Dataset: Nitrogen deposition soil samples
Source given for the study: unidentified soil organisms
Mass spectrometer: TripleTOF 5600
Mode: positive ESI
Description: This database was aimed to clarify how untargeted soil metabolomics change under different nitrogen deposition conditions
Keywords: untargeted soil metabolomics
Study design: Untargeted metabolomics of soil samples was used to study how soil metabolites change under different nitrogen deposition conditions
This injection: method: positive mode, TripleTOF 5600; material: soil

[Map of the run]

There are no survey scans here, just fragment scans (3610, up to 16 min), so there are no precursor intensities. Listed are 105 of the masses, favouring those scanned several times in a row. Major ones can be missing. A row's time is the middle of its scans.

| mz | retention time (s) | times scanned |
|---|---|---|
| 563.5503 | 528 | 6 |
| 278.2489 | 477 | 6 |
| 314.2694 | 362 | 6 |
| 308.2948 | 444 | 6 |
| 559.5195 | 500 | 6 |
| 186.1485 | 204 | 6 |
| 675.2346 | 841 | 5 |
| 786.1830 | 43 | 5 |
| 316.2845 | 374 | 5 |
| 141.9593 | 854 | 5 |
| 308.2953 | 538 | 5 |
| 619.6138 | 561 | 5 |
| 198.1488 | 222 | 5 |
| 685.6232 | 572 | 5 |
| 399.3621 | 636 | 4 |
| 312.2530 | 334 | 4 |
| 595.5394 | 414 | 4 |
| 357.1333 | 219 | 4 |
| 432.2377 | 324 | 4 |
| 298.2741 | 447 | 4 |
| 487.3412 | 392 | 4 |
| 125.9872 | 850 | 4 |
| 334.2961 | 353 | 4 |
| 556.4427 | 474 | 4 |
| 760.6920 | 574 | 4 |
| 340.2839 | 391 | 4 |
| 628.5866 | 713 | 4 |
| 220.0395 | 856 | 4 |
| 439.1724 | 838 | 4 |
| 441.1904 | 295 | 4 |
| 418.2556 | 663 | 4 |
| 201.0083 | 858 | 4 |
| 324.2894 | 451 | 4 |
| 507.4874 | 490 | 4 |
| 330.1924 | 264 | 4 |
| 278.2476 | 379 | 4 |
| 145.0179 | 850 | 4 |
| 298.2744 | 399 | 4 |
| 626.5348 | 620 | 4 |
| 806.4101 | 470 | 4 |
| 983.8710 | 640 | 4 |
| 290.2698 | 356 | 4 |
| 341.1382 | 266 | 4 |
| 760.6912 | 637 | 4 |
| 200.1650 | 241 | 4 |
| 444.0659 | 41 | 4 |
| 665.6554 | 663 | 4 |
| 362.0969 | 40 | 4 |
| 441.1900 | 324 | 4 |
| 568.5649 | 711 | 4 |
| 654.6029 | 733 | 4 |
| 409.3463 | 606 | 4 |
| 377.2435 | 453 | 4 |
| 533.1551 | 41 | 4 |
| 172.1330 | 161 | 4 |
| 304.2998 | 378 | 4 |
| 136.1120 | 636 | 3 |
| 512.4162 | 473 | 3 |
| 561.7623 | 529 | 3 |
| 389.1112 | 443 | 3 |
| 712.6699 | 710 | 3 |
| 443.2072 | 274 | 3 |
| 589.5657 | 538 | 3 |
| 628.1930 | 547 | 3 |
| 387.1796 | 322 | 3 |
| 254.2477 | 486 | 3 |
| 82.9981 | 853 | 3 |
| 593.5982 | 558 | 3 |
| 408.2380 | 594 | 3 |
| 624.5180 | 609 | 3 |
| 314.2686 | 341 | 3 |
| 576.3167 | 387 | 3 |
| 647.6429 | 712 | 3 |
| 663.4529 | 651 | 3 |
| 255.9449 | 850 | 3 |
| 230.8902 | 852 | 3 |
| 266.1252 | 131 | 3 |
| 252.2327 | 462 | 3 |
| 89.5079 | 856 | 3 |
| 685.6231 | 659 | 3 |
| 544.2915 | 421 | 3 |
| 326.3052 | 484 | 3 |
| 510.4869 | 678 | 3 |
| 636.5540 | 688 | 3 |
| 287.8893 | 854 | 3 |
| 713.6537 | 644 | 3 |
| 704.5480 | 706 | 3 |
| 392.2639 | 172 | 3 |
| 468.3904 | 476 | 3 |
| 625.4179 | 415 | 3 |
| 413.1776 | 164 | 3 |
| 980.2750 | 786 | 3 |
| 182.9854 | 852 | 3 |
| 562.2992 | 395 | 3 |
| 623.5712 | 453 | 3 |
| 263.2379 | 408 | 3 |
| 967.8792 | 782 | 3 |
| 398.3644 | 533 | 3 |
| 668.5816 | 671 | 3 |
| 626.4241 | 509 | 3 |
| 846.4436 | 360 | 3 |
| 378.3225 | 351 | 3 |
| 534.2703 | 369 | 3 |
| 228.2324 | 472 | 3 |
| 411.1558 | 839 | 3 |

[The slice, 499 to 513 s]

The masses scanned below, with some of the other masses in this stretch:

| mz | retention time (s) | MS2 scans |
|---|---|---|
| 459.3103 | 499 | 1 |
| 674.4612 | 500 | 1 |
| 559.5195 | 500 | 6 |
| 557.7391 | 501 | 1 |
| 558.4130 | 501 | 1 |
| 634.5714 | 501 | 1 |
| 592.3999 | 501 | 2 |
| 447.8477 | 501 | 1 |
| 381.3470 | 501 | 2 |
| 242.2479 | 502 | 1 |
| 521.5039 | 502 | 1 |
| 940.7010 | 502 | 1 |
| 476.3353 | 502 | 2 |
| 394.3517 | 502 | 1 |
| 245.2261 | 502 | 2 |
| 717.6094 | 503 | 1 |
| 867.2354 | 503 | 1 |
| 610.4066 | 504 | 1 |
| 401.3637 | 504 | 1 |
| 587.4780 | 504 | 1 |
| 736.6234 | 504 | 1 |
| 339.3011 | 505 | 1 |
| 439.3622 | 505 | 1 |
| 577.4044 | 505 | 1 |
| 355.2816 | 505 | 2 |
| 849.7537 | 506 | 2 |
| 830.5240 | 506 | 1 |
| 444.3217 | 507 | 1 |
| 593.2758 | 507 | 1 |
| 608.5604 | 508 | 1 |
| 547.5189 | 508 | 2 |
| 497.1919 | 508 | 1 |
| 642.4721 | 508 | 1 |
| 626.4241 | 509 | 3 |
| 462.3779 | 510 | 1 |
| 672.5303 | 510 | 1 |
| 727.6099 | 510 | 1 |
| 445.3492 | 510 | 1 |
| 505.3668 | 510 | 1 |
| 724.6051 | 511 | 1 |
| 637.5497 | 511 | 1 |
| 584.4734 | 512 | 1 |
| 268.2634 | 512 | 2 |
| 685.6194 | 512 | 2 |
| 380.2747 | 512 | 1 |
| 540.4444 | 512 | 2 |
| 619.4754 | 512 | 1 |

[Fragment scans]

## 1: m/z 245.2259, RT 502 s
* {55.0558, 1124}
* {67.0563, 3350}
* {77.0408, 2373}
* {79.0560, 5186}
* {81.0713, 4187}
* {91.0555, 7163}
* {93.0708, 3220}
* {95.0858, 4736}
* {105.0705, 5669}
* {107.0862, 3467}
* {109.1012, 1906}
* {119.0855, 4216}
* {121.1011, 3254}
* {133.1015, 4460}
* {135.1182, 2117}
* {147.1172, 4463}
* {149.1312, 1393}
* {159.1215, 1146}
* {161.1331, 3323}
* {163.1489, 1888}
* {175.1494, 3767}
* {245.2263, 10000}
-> Composition C18H29+; not identified further.
Annotated peaks:
  81.0713: C6H9+
  91.0555: C7H7+
  93.0708: C7H9+
  95.0858: C7H11+
  105.0705: C8H9+
  107.0862: C8H11+
  109.1012: C8H13+
  119.0855: C9H11+
  121.1011: C9H13+
  133.1015: C10H13+
  135.1182: C10H15+
  147.1172: C11H15+ loss of C7H14
  149.1312: C11H17+ loss of C7H12
  161.1331: C12H17+ loss of C6H12
  163.1489: C12H19+ loss of C6H10
  175.1494: C13H19+ loss of C5H10
  245.2263: C18H29+ (precursor)

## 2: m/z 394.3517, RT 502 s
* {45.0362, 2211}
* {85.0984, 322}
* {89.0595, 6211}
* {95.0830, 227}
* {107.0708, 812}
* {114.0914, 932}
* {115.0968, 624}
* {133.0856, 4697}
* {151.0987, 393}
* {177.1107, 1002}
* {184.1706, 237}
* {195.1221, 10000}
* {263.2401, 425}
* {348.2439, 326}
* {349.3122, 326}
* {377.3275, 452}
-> Likely formula C21H44O5 ([M+NH4]+, ion C21H48NO5+). Class: Organooxygen compounds.
Ranked candidates for C21H44O5 [M+NH4]+:
  2-[2-[2-(2-tridecoxyethoxy)ethoxy]ethoxy]ethanol, CCCCCCCCCCCCCOCCOCCOCCOCCO, p=0.13
  2-[2-[2-(2-tridecan-7-yloxyethoxy)ethoxy]ethoxy]ethanol, CCCCCCC(CCCCCC)OCCOCCOCCOCCO, p=0.06
  CCCCCCCCCCCC(C)OCCOCCOCCOCCO (in silico), p=0.04
  not listed, p=0.77
Annotated peaks:
  107.0708: C4H11O3+
  195.1221: C8H19O5+
  377.3275: C21H45O5+ loss of NH3

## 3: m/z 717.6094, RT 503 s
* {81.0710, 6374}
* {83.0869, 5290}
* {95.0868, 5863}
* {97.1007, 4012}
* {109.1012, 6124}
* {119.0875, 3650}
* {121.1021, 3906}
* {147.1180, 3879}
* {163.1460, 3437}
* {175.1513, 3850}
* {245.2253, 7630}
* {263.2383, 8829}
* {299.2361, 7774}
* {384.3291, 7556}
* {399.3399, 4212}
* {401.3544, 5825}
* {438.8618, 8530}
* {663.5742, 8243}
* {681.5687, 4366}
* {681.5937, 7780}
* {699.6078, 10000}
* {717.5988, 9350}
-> Losses from the precursor: 3 H2O to 663.5742. Low-mass fragments fit 121.1021 C9H13+, 109.1012 C8H13+, 97.1007 C7H13+, 95.0868 C7H11+, 83.0869 C6H11+, 81.0710 C6H9+.

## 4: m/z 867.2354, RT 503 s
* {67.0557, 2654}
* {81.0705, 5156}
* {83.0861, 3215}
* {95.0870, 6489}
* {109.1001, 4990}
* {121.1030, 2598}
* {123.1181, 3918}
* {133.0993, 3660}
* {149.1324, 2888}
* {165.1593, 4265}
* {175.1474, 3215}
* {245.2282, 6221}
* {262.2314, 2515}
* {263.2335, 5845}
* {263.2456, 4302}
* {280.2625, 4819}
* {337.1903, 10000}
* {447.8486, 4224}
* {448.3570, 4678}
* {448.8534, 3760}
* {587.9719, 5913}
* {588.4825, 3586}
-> Low-mass fragments fit 149.1324 C11H17+, 123.1181 C9H15+, 83.0861 C6H11+, 81.0705 C6H9+.

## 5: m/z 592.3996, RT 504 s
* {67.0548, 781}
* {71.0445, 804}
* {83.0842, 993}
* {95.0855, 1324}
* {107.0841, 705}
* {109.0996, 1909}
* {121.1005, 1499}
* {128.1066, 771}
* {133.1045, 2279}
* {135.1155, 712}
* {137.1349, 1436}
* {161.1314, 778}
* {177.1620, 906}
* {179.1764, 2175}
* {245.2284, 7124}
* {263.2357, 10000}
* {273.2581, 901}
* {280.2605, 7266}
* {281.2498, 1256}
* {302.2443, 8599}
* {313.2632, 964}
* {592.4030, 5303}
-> Low-mass fragments fit 95.0855 C7H11+, 83.0842 C6H11+, 67.0548 C5H7+.

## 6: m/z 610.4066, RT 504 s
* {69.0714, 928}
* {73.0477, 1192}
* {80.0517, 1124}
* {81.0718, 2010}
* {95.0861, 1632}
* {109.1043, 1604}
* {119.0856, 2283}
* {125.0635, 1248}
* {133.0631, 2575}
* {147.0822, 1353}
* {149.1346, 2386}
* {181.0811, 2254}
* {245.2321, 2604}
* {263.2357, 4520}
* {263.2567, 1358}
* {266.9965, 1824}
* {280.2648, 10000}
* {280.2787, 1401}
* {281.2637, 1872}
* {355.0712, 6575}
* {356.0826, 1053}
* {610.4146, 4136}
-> Low-mass fragments fit 119.0856 C9H11+, 95.0861 C7H11+.

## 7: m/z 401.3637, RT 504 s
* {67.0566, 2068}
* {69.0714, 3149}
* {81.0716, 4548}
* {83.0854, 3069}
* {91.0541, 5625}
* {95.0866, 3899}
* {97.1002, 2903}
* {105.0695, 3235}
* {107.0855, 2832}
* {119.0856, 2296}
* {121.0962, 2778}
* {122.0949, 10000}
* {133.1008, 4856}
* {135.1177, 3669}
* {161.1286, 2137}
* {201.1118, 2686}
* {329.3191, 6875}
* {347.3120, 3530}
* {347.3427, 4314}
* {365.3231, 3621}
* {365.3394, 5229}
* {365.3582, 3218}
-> Ion formula probably C24H49O4+. A better scan would help confirm this.

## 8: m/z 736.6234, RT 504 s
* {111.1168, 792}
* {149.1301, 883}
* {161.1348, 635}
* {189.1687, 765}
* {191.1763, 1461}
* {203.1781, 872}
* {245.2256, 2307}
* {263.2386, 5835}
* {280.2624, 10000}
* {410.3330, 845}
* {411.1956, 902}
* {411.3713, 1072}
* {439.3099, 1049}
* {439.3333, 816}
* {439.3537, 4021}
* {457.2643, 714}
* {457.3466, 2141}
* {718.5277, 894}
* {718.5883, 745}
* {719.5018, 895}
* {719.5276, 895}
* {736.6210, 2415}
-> Low-mass fragments fit 111.1168 C8H15+.

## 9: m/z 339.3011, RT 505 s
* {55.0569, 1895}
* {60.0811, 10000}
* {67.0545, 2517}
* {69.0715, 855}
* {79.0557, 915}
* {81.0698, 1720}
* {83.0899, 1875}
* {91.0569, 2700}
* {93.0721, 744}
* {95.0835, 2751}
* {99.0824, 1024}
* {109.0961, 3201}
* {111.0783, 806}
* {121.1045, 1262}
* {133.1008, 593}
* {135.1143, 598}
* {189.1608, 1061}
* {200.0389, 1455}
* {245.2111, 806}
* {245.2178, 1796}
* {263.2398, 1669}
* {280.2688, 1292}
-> Low-mass fragments fit 81.0698 C6H9+, 79.0557 C6H7+, 67.0545 C5H7+, 60.0811 C3H10N+.

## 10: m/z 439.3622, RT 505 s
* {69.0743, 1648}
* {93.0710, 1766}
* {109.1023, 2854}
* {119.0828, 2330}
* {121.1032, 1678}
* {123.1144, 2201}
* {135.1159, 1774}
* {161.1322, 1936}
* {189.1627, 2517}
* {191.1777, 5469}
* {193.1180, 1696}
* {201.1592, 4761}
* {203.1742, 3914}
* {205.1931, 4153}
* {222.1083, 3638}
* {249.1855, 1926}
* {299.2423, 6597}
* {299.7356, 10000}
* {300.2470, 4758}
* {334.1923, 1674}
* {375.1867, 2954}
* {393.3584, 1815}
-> Losses from the precursor: CH2O2 to 393.3584. Low-mass fragments fit 109.1023 C8H13+, 93.0710 C7H9+.

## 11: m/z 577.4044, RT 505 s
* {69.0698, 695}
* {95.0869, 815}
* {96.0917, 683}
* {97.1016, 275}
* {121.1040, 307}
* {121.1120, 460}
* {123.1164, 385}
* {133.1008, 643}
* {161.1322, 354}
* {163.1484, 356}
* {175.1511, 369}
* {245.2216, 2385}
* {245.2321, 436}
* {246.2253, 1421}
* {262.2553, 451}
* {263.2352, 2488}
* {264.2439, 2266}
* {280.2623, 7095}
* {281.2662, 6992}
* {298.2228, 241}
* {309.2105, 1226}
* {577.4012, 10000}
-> Low-mass fragments fit 163.1484 C12H19+, 95.0869 C7H11+, 69.0698 C5H9+.

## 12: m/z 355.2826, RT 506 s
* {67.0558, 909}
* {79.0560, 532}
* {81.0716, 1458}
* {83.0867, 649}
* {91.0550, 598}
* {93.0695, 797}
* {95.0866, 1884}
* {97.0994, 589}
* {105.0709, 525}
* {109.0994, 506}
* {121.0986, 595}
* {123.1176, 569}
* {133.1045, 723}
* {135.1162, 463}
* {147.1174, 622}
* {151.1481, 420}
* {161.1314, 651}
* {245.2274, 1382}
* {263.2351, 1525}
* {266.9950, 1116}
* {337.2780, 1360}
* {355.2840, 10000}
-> Composition C21H39O4+; not identified further.
Annotated peaks:
  83.0867: C6H11+
  91.0550: C7H7+
  93.0695: C7H9+
  95.0866: C7H11+
  105.0709: C8H9+
  123.1176: C9H15+
  135.1162: C10H15+
  147.1174: C11H15+
  151.1481: C11H19+
  161.1314: C12H17+
  245.2274: C18H29+
  263.2351: C18H31O+ loss of C3H8O3
  355.2840: C21H39O4+ (precursor)

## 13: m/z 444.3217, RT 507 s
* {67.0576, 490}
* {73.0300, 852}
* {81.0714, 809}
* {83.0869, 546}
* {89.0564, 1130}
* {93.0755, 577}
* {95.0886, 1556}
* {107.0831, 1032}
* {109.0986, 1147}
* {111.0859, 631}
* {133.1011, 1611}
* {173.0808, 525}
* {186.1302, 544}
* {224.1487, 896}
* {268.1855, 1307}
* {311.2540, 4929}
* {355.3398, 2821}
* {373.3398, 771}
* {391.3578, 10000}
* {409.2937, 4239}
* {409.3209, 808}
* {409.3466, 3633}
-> Low-mass fragments fit 133.1011 C10H13+, 83.0869 C6H11+.

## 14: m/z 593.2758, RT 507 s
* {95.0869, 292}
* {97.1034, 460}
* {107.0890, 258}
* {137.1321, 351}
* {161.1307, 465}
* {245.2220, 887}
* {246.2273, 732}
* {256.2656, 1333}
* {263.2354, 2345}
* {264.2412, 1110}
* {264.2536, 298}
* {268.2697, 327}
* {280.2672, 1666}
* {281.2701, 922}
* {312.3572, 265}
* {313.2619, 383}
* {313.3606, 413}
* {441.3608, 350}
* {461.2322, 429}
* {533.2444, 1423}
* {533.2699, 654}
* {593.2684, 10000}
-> Losses from the precursor: C5H8O4 to 461.2322. Low-mass fragments fit 95.0869 C7H11+.

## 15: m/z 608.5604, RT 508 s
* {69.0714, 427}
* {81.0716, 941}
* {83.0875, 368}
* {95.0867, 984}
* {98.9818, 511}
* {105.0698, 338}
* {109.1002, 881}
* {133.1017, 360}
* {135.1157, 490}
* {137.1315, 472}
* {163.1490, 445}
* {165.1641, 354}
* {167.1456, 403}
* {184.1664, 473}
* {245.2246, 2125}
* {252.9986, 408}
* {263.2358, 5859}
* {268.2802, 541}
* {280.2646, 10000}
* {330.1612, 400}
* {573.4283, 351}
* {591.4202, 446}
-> Candidate ion formulas, none certain: C38H74NO4+, score 0.72. Assuming C38H74NO4+: assigned product ions: 280.2646 C18H34NO+, 263.2358 C18H31O+, 245.2246 C18H29+, 163.1490 C12H19+, 137.1315 C10H17+, 135.1157 C10H15+, 109.1002 C8H13+, 95.0867 C7H11+.

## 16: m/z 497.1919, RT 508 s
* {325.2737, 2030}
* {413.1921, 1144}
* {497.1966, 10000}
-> Composition C29H30NaO6+; not identified further. Another ion of the same compound would help confirm this.

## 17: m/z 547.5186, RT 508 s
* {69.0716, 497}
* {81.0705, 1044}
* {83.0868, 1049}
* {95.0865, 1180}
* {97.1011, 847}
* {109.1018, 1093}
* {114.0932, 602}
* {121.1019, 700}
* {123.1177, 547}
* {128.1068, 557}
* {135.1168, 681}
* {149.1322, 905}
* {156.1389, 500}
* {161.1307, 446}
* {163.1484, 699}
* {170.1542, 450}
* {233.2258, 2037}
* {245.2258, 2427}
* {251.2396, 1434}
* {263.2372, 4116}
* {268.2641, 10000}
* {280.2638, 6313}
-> Candidate ion formulas, none certain: C35H67N2O2+, score 0.48. Low-mass fragments fit 163.1484 C12H19+, 135.1168 C10H15+, 123.1177 C9H15+, 121.1019 C9H13+, 109.1018 C8H13+, 97.1011 C7H13+, 95.0865 C7H11+, 83.0868 C6H11+, 81.0705 C6H9+.

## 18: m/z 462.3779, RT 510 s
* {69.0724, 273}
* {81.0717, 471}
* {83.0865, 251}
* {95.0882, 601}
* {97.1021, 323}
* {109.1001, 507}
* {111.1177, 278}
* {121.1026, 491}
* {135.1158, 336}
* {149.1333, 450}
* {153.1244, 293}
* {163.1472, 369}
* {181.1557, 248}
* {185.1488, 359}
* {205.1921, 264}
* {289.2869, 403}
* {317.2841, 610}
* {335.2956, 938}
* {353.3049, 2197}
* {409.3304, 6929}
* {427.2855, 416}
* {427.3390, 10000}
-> Probably MG 22:1;O2, C25H48O6, as [M+NH4]+.
Annotated peaks:
  109.1001: C8H13+
  121.1026: C9H13+
  149.1333: C11H17+
  317.2841: C22H37O+
  335.2956: C22H39O2+
  353.3049: C22H41O3+
  409.3304: C25H45O4+ loss of 2 H2O + NH3
  427.3390: C25H47O5+ loss of H2O + NH3

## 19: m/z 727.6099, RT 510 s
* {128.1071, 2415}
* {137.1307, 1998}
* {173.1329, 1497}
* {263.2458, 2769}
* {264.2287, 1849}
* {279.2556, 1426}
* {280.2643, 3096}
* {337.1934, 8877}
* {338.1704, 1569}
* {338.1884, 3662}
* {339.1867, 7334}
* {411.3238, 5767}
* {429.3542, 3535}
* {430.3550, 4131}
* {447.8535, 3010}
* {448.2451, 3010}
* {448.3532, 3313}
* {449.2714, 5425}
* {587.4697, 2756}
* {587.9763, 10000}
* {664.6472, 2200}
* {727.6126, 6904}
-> Low-mass fragments fit 173.1329 C13H17+.

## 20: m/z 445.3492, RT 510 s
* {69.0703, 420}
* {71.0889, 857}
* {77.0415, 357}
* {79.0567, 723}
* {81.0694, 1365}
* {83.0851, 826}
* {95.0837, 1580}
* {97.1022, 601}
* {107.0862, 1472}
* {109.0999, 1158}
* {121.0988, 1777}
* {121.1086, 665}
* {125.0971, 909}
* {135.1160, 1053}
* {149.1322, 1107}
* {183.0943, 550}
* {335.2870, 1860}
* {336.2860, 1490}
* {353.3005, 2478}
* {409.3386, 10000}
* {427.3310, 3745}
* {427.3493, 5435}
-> Appears at about the same time as scan 18, and the two masses fit one molecule, C25H48O6, as [M+NH4]+ there and [M+H]+ here. So this ion is probably C25H49O6+.

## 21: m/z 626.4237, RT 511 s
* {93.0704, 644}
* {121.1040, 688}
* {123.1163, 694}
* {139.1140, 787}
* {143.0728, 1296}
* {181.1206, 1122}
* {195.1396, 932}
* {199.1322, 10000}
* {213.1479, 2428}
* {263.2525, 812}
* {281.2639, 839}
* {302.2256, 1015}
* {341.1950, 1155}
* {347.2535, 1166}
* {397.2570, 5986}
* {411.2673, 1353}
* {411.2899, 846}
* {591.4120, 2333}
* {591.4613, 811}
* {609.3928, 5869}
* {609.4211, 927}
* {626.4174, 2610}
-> Losses from the precursor: NH3 to 609.3928. Low-mass fragments fit 93.0704 C7H9+.

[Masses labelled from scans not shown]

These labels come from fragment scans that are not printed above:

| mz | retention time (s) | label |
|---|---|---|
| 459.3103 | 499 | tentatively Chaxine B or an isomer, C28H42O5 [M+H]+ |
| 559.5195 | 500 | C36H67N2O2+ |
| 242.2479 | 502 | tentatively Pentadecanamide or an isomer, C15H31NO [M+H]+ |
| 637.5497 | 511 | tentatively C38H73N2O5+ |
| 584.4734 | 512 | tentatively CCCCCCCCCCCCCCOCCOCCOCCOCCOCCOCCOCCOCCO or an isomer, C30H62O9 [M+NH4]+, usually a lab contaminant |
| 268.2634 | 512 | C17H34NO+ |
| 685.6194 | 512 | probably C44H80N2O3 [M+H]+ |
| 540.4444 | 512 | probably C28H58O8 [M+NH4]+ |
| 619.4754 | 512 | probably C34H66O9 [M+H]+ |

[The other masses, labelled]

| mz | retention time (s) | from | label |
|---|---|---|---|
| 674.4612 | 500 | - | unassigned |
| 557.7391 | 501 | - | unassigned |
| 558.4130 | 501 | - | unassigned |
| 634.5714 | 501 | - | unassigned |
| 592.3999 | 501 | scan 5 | unassigned |
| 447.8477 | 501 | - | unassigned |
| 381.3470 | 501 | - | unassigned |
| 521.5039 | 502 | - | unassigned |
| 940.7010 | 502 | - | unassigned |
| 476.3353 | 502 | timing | probably [M+NH4]+ of the molecule that gives 459.3103 (tentatively Chaxine B or an isomer) |
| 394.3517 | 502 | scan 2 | probably C21H44O5 [M+NH4]+ |
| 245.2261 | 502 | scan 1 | C18H29+ |
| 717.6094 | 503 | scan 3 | unassigned |
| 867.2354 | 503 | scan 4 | unassigned |
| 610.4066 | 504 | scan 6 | unassigned |
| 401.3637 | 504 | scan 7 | tentatively C24H49O4+ |
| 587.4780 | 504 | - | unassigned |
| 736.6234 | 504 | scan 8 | unassigned |
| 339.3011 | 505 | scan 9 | unassigned |
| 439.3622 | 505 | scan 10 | unassigned |
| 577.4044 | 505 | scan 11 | unassigned |
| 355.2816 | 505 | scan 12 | C21H39O4+ |
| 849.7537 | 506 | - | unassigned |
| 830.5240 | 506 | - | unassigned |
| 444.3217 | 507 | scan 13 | unassigned |
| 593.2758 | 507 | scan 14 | unassigned |
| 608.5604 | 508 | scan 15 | unassigned |
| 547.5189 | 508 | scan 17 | unassigned |
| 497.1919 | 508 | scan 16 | probably C29H30NaO6+ |
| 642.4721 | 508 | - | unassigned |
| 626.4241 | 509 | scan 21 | unassigned |
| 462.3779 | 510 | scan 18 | likely MG 22:1;O2, C25H48O6 [M+NH4]+ |
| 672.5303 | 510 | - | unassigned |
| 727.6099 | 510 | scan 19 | unassigned |
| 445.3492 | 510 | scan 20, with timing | probably [M+H]+ of the molecule that gives 462.3779 (likely MG 22:1;O2) |
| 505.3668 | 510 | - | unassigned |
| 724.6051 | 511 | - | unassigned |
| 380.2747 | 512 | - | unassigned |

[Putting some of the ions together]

- At 499 s, 2 masses probably come from one molecule, tentatively Chaxine B or an isomer (C28H42O5): 459.3103 [M+H]+ and 476.3353 [M+NH4]+.
- At 510 s, 2 masses probably come from one molecule, likely MG 22:1;O2 (C25H48O6): 462.3779 [M+NH4]+ and 445.3492 [M+H]+.